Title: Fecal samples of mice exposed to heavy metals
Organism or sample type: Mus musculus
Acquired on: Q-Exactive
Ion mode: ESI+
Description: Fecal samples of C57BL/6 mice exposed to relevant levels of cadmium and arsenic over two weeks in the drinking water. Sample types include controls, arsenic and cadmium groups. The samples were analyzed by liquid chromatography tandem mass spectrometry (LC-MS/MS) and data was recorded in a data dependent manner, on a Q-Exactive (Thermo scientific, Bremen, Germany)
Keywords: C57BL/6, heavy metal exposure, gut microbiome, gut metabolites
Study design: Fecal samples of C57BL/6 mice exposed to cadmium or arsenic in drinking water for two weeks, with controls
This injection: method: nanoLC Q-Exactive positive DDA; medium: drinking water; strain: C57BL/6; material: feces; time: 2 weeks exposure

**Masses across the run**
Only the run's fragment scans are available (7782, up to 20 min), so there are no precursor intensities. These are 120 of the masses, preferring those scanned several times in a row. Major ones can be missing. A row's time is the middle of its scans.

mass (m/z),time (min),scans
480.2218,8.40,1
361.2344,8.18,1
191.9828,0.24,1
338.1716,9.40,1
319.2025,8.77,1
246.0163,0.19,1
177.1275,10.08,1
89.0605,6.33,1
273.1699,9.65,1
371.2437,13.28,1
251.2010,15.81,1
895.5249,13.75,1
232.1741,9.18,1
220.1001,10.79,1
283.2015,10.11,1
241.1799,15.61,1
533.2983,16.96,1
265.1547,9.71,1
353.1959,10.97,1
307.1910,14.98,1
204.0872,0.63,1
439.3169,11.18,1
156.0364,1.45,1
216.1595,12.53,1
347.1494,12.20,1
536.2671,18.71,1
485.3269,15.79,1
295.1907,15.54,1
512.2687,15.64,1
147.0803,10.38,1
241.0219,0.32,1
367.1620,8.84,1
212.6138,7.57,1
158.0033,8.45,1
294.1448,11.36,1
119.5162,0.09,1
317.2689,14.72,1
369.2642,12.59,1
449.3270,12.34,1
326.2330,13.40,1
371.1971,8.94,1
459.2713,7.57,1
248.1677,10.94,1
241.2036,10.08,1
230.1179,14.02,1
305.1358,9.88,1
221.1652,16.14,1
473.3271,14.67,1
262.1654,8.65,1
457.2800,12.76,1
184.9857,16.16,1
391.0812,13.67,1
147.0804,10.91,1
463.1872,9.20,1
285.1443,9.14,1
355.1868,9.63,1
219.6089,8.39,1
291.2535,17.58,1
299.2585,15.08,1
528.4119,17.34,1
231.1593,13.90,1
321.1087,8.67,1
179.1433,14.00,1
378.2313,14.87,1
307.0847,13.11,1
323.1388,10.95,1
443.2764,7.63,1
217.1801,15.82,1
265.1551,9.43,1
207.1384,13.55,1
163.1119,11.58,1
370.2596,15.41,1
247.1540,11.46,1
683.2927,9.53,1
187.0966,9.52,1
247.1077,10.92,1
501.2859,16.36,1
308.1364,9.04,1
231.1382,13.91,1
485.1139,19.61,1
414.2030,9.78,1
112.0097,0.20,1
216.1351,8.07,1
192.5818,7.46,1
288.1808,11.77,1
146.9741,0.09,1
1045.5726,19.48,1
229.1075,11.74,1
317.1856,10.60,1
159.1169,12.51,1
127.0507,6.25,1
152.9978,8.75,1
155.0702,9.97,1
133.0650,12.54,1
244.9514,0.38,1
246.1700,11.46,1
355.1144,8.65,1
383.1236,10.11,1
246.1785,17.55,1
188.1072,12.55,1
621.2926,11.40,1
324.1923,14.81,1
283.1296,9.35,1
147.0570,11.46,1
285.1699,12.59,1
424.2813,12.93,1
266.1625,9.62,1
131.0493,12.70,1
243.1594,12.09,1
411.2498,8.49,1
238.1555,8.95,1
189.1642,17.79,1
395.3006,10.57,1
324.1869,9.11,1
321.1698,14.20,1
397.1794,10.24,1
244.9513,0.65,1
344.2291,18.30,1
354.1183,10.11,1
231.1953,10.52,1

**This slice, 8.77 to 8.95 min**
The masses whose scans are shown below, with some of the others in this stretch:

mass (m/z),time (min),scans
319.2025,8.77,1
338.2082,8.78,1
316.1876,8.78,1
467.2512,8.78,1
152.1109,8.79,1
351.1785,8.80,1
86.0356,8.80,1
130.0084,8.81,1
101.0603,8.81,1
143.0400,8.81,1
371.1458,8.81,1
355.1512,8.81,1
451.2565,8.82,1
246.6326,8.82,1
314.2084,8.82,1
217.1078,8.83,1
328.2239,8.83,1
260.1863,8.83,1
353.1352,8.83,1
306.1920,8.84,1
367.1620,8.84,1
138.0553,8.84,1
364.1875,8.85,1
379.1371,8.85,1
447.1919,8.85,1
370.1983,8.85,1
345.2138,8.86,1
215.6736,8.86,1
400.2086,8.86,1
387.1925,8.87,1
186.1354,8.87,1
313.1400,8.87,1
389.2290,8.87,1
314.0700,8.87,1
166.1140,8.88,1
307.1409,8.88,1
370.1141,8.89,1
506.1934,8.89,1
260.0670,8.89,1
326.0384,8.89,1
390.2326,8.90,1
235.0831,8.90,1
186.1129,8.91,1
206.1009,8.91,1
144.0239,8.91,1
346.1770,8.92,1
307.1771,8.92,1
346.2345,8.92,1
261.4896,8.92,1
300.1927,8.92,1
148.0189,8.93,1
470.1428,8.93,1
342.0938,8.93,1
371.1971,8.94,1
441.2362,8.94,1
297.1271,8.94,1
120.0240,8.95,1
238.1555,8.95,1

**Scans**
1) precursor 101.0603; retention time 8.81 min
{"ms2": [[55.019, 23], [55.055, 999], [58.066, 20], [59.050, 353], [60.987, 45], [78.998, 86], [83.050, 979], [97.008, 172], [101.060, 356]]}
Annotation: C5H9O2+; most likely C5H8O2 as [M+H]+. No structure assigned. Estimated probability 0.87.
Fragment ions:
  101.060: C5H9O2+ (precursor)
  83.050: C5H7O+ loss of H2O
  59.050: C3H7O+ loss of C2H2O
  55.055: C4H7+ loss of CH2O2
Structure candidates for C5H8O2 [M+H]+, most likely first:
  5-valerolactone, O=C1CCCCO1: 0.22
  3,3-Dimethylacrylic acid, CC(C)=CC(=O)O: 0.03
  something else: 0.75

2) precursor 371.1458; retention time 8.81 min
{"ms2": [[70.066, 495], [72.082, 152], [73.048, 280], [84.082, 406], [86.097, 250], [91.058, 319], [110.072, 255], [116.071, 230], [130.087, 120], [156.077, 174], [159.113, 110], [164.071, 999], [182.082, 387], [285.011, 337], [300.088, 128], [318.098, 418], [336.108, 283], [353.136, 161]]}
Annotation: Ion formula probably C16H23N2O8+. This ion alone may not settle the call. Estimated probability 0.78.
Fragment ions:
  353.136: C16H21N2O7+ loss of H2O
  336.108: C16H18NO7+ loss of H2O + NH3
  318.098: C16H16NO6+ loss of 2 H2O + NH3
  300.088: C16H14NO5+
  182.082: C9H12NO3+
  164.071: C9H10NO2+
  159.113: C7H15N2O2+
  130.087: C6H12NO2+
  116.071: C5H10NO2+
  86.097: C5H12N+
  84.082: C5H10N+
  72.082: C4H10N+
  70.066: C4H8N+

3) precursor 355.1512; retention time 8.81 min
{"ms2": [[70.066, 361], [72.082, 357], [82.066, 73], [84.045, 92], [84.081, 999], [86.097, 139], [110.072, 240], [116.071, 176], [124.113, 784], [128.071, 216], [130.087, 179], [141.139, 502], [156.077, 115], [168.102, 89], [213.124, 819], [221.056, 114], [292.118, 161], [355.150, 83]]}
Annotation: Small ions: 156.077 C6H10N3O2+, 141.139 C8H17N2+, 130.087 C6H12NO2+, 128.071 C6H10NO2+, 124.113 C8H14N+, 116.071 C5H10NO2+, 110.072 C5H8N3+, 86.097 C5H12N+, 84.081 C5H10N+, 84.045 C4H6NO+, 82.066 C5H8N+, 72.082 C4H10N+, 70.066 C4H8N+. Commonly read as 110.072 (histidine immonium), 84.081 (lysine or pipecolate immonium), 70.066 (proline immonium), though other structures fit. Candidate ion formulas, none certain: C16H23N2O7+ 0.24.

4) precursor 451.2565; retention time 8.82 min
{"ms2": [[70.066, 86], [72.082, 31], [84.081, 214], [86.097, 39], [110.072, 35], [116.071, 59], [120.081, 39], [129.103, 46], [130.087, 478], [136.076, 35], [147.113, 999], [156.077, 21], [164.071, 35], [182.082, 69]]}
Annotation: Ion formula probably C22H35N4O6+. Estimated probability 0.57.
Fragment ions:
  182.082: C9H12NO3+
  147.113: C6H15N2O2+
  130.087: C6H12NO2+
  129.103: C6H13N2O+
  116.071: C5H10NO2+
  84.081: C5H10N+
  70.066: C4H8N+

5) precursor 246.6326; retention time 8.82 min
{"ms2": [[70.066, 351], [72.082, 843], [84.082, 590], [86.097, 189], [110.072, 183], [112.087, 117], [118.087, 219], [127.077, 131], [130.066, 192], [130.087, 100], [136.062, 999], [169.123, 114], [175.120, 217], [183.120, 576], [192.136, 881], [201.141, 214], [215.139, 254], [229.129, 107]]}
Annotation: No annotation.

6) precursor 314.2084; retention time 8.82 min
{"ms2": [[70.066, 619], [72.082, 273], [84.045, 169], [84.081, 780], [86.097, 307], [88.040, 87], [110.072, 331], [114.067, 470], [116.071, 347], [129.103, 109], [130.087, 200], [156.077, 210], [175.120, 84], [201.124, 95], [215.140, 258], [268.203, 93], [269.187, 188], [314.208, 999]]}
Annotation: Ion formula probably C15H28N3O4+. Estimated probability 0.74.
Fragment ions:
  314.208: C15H28N3O4+ (precursor)
  269.187: C14H25N2O3+ loss of CH3NO
  268.203: C14H26N3O2+ loss of CH2O2
  215.140: C10H19N2O3+ loss of C5H9NO
  201.124: C9H17N2O3+
  156.077: C6H10N3O2+
  130.087: C6H12NO2+
  129.103: C6H13N2O+
  116.071: C5H10NO2+
  114.067: C4H8N3O+
  110.072: C5H8N3+
  88.040: C3H6NO2+
  86.097: C5H12N+
  84.081: C5H10N+
  84.045: C4H6NO+
  72.082: C4H10N+
  70.066: C4H8N+

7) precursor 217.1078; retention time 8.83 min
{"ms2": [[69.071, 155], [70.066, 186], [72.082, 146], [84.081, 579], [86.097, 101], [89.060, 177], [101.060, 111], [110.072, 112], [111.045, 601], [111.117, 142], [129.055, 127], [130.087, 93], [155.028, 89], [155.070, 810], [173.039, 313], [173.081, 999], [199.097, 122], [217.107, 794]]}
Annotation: Losses from the precursor: H2O to 199.097. Small ions: 111.117 C8H15+, 111.045 C6H7O2+, 110.072 C5H8N3+, 101.060 C5H9O2+, 89.060 C4H9O2+, 86.097 C5H12N+, 84.081 C5H10N+, 72.082 C4H10N+, 70.066 C4H8N+, 69.071 C5H9+. Commonly read as 89.060 (polyethylene glycol unit), 84.081 (lysine or pipecolate immonium), 70.066 (proline immonium), though other structures fit.

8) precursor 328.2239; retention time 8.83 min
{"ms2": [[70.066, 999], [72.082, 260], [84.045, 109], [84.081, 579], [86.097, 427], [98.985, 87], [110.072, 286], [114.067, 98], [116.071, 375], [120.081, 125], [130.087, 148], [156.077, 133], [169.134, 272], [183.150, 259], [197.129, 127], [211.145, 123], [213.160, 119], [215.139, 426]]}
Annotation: C16H30N3O4+; most likely C16H29N3O4 as [M+H]+. No structure assigned. Estimated probability 0.96.
Fragment ions:
  215.139: C10H19N2O3+
  213.160: C11H21N2O2+
  211.145: C11H19N2O2+
  197.129: C10H17N2O2+
  183.150: C10H19N2O+
  169.134: C9H17N2O+
  156.077: C6H10N3O2+
  130.087: C6H12NO2+
  120.081: C8H10N+
  116.071: C5H10NO2+
  114.067: C4H8N3O+
  110.072: C5H8N3+
  86.097: C5H12N+
  84.081: C5H10N+
  84.045: C4H6NO+
  72.082: C4H10N+
  70.066: C4H8N+

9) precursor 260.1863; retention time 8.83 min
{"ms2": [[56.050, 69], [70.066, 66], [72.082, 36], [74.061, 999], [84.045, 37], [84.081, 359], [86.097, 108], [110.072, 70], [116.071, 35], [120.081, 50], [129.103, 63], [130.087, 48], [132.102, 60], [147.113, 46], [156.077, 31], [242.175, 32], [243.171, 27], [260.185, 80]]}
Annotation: Composition C13H26NO4+; not identified further. Estimated probability 1.00. Likely class: Carboxylic acids and derivatives.
Fragment ions:
  260.185: C13H26NO4+ (precursor)
  132.102: C6H14NO2+
  130.087: C6H12NO2+
  120.081: C8H10N+
  86.097: C5H12N+
  84.081: C5H10N+
  74.061: C3H8NO+
  70.066: C4H8N+
  56.050: C3H6N+

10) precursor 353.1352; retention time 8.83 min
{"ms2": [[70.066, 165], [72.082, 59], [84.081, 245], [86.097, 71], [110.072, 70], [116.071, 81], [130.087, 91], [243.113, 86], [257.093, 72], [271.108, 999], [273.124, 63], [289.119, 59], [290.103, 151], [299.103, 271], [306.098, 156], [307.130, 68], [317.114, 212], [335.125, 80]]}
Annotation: Composition C16H21N2O7+; not identified further. Estimated probability 0.93.
Fragment ions:
  335.125: C16H19N2O6+ loss of H2O
  317.114: C16H17N2O5+ loss of 2 H2O
  307.130: C15H19N2O5+ loss of CH2O2
  306.098: C15H16NO6+ loss of CH5NO
  299.103: C16H15N2O4+ loss of 3 H2O
  290.103: C15H16NO5+ loss of CH5NO2
  289.119: C15H17N2O4+ loss of CH2O2 + H2O
  273.124: C15H17N2O3+ loss of CH4O4
  271.108: C15H15N2O3+
  257.093: C14H13N2O3+
  243.113: C14H15N2O2+
  130.087: C6H12NO2+
  116.071: C5H10NO2+
  86.097: C5H12N+
  84.081: C5H10N+
  72.082: C4H10N+
  70.066: C4H8N+

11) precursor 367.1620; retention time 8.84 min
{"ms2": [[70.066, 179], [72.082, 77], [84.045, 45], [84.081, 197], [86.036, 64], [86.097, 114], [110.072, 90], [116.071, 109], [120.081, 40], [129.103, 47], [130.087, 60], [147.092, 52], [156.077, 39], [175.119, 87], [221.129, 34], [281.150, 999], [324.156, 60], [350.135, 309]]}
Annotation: Ion formula probably C16H23N4O6+. Estimated probability 0.81.
Fragment ions:
  350.135: C16H20N3O6+ loss of NH3
  324.156: C15H22N3O5+ loss of HNCO
  281.150: C14H21N2O4+ loss of C2H2N2O2
  175.119: C6H15N4O2+
  147.092: C9H11N2+
  130.087: C6H12NO2+
  129.103: C6H13N2O+
  120.081: C8H10N+
  116.071: C5H10NO2+
  110.072: C5H8N3+
  86.097: C5H12N+
  84.081: C5H10N+
  84.045: C4H6NO+
  72.082: C4H10N+
  70.066: C4H8N+

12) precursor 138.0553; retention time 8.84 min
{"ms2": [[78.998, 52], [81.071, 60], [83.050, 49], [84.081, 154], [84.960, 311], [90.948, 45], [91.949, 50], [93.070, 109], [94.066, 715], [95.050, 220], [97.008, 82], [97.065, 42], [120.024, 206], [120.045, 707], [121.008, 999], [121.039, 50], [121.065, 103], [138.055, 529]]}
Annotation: Composition C7H8NO2+; not identified further.

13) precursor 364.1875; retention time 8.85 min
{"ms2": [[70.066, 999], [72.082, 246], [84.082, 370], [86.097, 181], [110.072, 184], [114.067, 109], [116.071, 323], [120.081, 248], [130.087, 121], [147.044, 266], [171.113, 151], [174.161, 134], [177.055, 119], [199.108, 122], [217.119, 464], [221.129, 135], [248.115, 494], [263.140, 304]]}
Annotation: C18H26N3O5+; most likely C18H25N3O5 as [M+H]+. No structure assigned. Estimated probability 0.98.
Fragment ions:
  263.140: C14H19N2O3+
  221.129: C12H17N2O2+
  217.119: C9H17N2O4+
  199.108: C9H15N2O3+
  177.055: C10H9O3+
  174.161: C8H20N3O+
  171.113: C8H15N2O2+
  147.044: C9H7O2+
  130.087: C6H12NO2+
  120.081: C8H10N+
  116.071: C5H10NO2+
  114.067: C4H8N3O+
  110.072: C5H8N3+
  86.097: C5H12N+
  84.082: C5H10N+
  72.082: C4H10N+
  70.066: C4H8N+

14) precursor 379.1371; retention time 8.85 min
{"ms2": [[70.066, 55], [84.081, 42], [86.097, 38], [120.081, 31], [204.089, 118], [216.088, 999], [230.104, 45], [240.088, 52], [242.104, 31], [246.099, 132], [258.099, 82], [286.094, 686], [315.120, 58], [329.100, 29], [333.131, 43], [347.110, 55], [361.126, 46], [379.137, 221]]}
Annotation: C15H19N6O6+; most likely C15H18N6O6 as [M+H]+. No structure assigned. Estimated probability 0.91.
Fragment ions:
  379.137: C15H19N6O6+ (precursor)
  361.126: C15H17N6O5+ loss of H2O
  347.110: C14H15N6O5+ loss of CH4O
  333.131: C14H17N6O4+ loss of CH2O2
  315.120: C14H15N6O3+ loss of CH2O2 + H2O
  286.094: C13H12N5O3+ loss of C2H7NO3
  84.081: C5H10N+
  70.066: C4H8N+
Structure candidates for C15H18N6O6 [M+H]+, most likely first:
  COC(=O)NC(C(=O)O)C(O)Cc1c(C)nc2n(C)c3nc[nH]c3c(=O)n12 (in silico): 0.22
  something else: 0.78

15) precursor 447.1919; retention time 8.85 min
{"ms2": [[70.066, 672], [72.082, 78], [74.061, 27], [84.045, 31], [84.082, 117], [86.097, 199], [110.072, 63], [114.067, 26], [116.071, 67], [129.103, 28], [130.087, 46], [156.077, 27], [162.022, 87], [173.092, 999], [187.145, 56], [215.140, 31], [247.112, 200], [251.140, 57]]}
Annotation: Ion formula probably C18H31N4O7S+. Estimated probability 0.51.
Fragment ions:
  251.140: C13H19N2O3+
  247.112: C10H19N2O3S+
  187.145: C9H19N2O2+
  173.092: C7H13N2O3+
  162.022: C5H8NO3S+
  130.087: C6H12NO2+
  116.071: C5H10NO2+
  110.072: C5H8N3+
  86.097: C5H12N+
  84.082: C5H10N+
  72.082: C4H10N+
  70.066: C4H8N+

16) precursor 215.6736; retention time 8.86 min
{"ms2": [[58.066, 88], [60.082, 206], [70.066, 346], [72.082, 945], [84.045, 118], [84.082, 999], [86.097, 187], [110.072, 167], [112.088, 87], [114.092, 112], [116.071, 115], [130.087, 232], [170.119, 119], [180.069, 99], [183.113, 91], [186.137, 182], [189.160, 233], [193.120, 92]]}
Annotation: Unassigned.

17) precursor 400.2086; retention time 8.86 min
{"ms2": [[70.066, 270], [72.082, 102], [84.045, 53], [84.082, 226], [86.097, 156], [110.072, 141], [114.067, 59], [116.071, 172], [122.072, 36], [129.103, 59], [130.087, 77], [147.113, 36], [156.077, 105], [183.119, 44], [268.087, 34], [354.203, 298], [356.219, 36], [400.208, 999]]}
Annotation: Ion formula probably C18H30N3O7+. This ion alone may not settle the call. Estimated probability 0.90.
Fragment ions:
  400.208: C18H30N3O7+ (precursor)
  356.219: C17H30N3O5+ loss of CO2
  354.203: C17H28N3O5+ loss of CH2O2
  156.077: C6H10N3O2+
  147.113: C6H15N2O2+
  130.087: C6H12NO2+
  129.103: C6H13N2O+
  122.072: C6H8N3+
  116.071: C5H10NO2+
  114.067: C4H8N3O+
  110.072: C5H8N3+
  86.097: C5H12N+
  84.082: C5H10N+
  84.045: C4H6NO+
  72.082: C4H10N+
  70.066: C4H8N+

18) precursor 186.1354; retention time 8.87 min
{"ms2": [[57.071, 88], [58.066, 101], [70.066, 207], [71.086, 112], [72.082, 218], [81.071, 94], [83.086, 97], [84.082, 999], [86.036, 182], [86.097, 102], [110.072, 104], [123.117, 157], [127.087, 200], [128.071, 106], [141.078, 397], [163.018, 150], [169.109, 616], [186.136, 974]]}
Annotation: Ion formula probably C7H16N5O+. Estimated probability 0.57.
Fragment ions:
  186.136: C7H16N5O+ (precursor)
  169.109: C7H13N4O+ loss of NH3
  141.078: C5H9N4O+ loss of C2H7N
  127.087: C6H11N2O+ loss of CH5N3
  110.072: C5H8N3+ loss of C2H8N2O
  86.097: C5H12N+
  84.082: C5H10N+
  72.082: C4H10N+
  70.066: C4H8N+
  58.066: C3H8N+
  57.071: C4H9+

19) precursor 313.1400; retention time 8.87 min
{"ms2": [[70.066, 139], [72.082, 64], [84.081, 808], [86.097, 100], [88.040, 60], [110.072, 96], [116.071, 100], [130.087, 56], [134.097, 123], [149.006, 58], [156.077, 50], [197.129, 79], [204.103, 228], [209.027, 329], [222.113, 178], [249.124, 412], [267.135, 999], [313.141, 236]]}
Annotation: Ion formula probably C14H21N2O6+. Estimated probability 0.58.
Fragment ions:
  313.141: C14H21N2O6+ (precursor)
  267.135: C13H19N2O4+ loss of CH2O2
  249.124: C13H17N2O3+ loss of CH2O2 + H2O
  222.113: C12H16NO3+ loss of C2H5NO3
  204.103: C12H14NO2+
  197.129: C10H17N2O2+
  134.097: C9H12N+
  130.087: C6H12NO2+
  116.071: C5H10NO2+
  88.040: C3H6NO2+
  86.097: C5H12N+
  84.081: C5H10N+
  72.082: C4H10N+
  70.066: C4H8N+
Structure candidates for C14H17NO6 [M+NH4]+, most likely first:
  2-[[(1R)-1-carboxy-2-phenylethyl]amino]pentanedioic acid, O=C(O)CCC(NC(Cc1ccccc1)C(=O)O)C(=O)O: 0.12
  something else: 0.88

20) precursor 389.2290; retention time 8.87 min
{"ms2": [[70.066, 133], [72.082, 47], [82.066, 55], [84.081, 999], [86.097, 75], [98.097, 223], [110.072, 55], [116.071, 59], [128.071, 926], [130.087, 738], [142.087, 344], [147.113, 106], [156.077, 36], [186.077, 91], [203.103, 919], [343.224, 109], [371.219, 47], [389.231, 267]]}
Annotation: C18H33N2O7+; most likely C18H32N2O7 as [M+H]+. No structure assigned. Estimated probability 0.95. Likely class: Carboxylic acids and derivatives.
Fragment ions:
  389.231: C18H33N2O7+ (precursor)
  371.219: C18H31N2O6+ loss of H2O
  343.224: C17H31N2O5+ loss of CH2O2
  203.103: C8H15N2O4+
  186.077: C8H12NO4+
  147.113: C6H15N2O2+
  142.087: C7H12NO2+
  130.087: C6H12NO2+
  128.071: C6H10NO2+
  116.071: C5H10NO2+
  98.097: C6H12N+
  86.097: C5H12N+
  84.081: C5H10N+
  82.066: C5H8N+
  72.082: C4H10N+
  70.066: C4H8N+

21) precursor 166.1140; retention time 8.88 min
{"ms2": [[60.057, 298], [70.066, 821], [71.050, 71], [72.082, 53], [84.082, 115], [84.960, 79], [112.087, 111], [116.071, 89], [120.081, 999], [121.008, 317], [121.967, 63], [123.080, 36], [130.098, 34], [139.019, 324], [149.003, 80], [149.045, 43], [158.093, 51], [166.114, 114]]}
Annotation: No confident match or formula.

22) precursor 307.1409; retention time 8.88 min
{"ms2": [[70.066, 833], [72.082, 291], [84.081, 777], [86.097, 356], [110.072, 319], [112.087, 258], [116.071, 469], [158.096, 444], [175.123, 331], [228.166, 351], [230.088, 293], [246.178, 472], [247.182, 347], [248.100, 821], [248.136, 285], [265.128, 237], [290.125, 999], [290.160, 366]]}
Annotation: Small ions: 116.071 C5H10NO2+, 112.087 C5H10N3+, 110.072 C5H8N3+, 86.097 C5H12N+, 84.081 C5H10N+, 72.082 C4H10N+, 70.066 C4H8N+. Commonly read as 110.072 (histidine immonium), 86.097 (leucine or isoleucine immonium), 84.081 (lysine or pipecolate immonium), though other structures fit.

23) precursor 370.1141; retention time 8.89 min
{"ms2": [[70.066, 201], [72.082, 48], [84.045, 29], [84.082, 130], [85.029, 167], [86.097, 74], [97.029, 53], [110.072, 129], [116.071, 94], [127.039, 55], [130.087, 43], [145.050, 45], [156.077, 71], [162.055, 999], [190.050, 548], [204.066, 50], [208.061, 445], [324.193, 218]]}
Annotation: C16H20NO9+; most likely C16H19NO9 as [M+H]+. No structure assigned. Estimated probability 0.97.
Fragment ions:
  208.061: C10H10NO4+
  204.066: C11H10NO3+
  190.050: C10H8NO3+
  162.055: C9H8NO2+
  145.050: C6H9O4+
  130.087: C6H12NO2+
  127.039: C6H7O3+
  116.071: C5H10NO2+
  97.029: C5H5O2+
  86.097: C5H12N+
  85.029: C4H5O2+
  84.082: C5H10N+
  72.082: C4H10N+
  70.066: C4H8N+
Structure candidates for C16H19NO9 [M+H]+, most likely first:
  7-hydroxy-2-oxindole-3-acetic acid beta-glucoside, O=C(O)CC1C(=O)Nc2c(OC3OC(CO)C(O)C(O)C3O)cccc21: 0.19
  something else: 0.81

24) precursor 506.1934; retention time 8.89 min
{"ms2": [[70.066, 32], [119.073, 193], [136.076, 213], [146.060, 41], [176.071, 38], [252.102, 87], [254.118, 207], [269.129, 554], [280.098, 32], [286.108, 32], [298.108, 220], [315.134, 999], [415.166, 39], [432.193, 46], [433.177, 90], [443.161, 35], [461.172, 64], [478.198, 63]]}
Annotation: C27H28N3O7+; most likely C27H27N3O7 as [M+H]+. No structure assigned. Estimated probability 0.94. Likely class: Carboxylic acids and derivatives.
Fragment ions:
  478.198: C26H28N3O6+ loss of CO
  461.172: C26H25N2O6+ loss of CH3NO
  433.177: C25H25N2O5+ loss of C2H3NO2
  432.193: C25H26N3O4+ loss of C2H2O3
  315.134: C17H19N2O4+
  298.108: C17H16NO4+
  269.129: C16H17N2O2+
  254.118: C16H16NO2+
  252.102: C16H14NO2+
  146.060: C9H8NO+
  136.076: C8H10NO+
  119.073: C8H9N+•

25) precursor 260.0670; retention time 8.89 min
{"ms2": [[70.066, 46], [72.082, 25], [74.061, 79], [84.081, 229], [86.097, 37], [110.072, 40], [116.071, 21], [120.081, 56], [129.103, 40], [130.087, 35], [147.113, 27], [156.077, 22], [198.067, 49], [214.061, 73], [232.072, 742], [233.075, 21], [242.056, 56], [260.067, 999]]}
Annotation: Composition C12H10N3O4+; not identified further. Estimated probability 0.92.
Fragment ions:
  260.067: C12H10N3O4+ (precursor)
  242.056: C12H8N3O3+ loss of H2O
  232.072: C11H10N3O3+ loss of CO
  214.061: C11H8N3O2+ loss of CH2O2
  198.067: C11H8N3O+ loss of CH2O3

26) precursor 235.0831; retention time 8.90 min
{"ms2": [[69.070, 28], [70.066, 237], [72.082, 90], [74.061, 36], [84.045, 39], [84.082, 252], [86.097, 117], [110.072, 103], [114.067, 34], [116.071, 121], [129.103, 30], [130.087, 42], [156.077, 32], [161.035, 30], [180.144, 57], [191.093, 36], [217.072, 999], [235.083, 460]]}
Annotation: C10H11N4O3+; most likely C10H10N4O3 as [M+H]+. No structure assigned. Estimated probability 0.76.
Fragment ions:
  235.083: C10H11N4O3+ (precursor)
  217.072: C10H9N4O2+ loss of H2O
  110.072: C5H8N3+
  70.066: C4H8N+

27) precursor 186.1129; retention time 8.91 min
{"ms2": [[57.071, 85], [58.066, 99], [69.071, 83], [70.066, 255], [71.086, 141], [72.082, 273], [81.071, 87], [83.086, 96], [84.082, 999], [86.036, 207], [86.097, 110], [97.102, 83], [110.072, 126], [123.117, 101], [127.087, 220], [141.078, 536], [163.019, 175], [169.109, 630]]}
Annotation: Ion formula probably C9H16NO3+.

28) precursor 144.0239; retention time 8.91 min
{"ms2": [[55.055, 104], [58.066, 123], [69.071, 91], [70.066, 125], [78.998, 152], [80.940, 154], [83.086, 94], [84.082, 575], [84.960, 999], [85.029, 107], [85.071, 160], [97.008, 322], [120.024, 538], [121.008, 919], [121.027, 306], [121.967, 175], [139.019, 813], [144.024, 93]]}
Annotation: Small ions: 85.029 C4H5O2+, 55.055 C4H7+.

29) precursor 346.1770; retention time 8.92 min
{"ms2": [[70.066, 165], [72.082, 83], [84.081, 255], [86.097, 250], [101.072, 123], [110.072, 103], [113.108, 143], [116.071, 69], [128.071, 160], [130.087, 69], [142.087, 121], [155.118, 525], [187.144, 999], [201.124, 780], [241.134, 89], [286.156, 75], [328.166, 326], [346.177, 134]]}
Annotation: C18H24N3O4+; most likely C18H23N3O4 as [M+H]+. No structure assigned. Estimated probability 0.85.
Fragment ions:
  346.177: C18H24N3O4+ (precursor)
  328.166: C18H22N3O3+ loss of H2O
  286.156: C16H20N3O2+ loss of C2H4O2
  241.134: C15H17N2O+
  201.124: C9H17N2O3+
  187.144: C9H19N2O2+
  155.118: C8H15N2O+
  142.087: C7H12NO2+
  130.087: C6H12NO2+
  128.071: C6H10NO2+
  116.071: C5H10NO2+
  113.108: C6H13N2+
  110.072: C5H8N3+
  101.072: C4H9N2O+
  86.097: C5H12N+
  84.081: C5H10N+
  72.082: C4H10N+
  70.066: C4H8N+
Structure candidates for C18H23N3O4 [M+H]+, most likely first:
  CC(=O)NC(CCCCNCC(=O)c1c[nH]c2ccccc12)C(=O)O (in silico): 0.13
  something else: 0.87

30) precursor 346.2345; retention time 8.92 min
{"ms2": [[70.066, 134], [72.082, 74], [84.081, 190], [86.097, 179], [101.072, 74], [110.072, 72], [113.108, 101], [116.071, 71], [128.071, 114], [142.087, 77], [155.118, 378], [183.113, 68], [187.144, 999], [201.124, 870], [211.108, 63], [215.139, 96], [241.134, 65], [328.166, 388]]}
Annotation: C16H32N3O5+; most likely C16H31N3O5 as [M+H]+. No structure assigned. Estimated probability 0.96.
Fragment ions:
  215.139: C10H19N2O3+
  201.124: C9H17N2O3+
  187.144: C9H19N2O2+
  183.113: C9H15N2O2+
  155.118: C8H15N2O+
  142.087: C7H12NO2+
  128.071: C6H10NO2+
  116.071: C5H10NO2+
  113.108: C6H13N2+
  110.072: C5H8N3+
  101.072: C4H9N2O+
  86.097: C5H12N+
  84.081: C5H10N+
  72.082: C4H10N+
  70.066: C4H8N+

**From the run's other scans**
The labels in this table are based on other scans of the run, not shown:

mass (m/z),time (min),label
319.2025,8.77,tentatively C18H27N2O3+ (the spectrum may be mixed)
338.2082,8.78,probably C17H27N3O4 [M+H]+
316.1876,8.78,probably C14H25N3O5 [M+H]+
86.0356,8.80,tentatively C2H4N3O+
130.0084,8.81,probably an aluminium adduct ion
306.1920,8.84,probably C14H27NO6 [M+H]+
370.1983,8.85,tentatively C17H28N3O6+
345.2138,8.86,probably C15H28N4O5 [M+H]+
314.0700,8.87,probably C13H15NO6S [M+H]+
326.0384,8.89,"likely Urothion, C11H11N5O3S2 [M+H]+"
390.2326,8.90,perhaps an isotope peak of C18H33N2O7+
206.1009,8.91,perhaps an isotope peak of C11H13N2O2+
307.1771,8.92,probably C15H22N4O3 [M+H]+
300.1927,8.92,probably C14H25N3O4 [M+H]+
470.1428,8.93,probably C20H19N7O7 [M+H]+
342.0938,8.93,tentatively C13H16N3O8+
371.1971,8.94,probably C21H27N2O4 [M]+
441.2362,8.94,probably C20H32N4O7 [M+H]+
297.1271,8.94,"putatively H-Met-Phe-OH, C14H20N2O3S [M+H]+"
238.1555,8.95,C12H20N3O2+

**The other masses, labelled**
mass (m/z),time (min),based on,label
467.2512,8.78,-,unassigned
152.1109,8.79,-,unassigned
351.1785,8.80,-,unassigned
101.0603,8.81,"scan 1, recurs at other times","probably C5H8O2 [M+H]+ (perhaps background, or a peak's tail)"
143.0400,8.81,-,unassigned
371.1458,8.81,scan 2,tentatively C16H23N2O8+
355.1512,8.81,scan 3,unassigned
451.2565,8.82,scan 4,tentatively C22H35N4O6+
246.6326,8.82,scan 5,unassigned
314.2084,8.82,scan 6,tentatively C15H28N3O4+
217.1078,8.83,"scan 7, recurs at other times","unassigned (perhaps background, or a peak's tail)"
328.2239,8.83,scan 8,probably C16H29N3O4 [M+H]+
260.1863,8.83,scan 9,C13H26NO4+
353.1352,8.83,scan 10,C16H21N2O7+
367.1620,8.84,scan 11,tentatively C16H23N4O6+
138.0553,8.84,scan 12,probably C7H8NO2+
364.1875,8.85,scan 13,probably C18H25N3O5 [M+H]+
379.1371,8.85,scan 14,probably C15H18N6O6 [M+H]+
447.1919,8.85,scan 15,tentatively C18H31N4O7S+
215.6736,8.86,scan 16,unassigned
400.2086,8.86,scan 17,tentatively C18H30N3O7+
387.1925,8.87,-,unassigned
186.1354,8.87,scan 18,tentatively C7H16N5O+
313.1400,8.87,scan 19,tentatively C14H21N2O6+
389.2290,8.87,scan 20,probably C18H32N2O7 [M+H]+
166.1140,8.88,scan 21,unassigned
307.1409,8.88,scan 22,unassigned
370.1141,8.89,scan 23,probably C16H19NO9 [M+H]+
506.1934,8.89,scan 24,probably C27H27N3O7 [M+H]+
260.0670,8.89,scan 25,C12H10N3O4+
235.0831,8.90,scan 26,probably C10H10N4O3 [M+H]+
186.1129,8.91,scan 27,tentatively C9H16NO3+
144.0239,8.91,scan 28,unassigned
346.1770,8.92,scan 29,probably C18H23N3O4 [M+H]+
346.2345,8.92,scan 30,probably C16H31N3O5 [M+H]+
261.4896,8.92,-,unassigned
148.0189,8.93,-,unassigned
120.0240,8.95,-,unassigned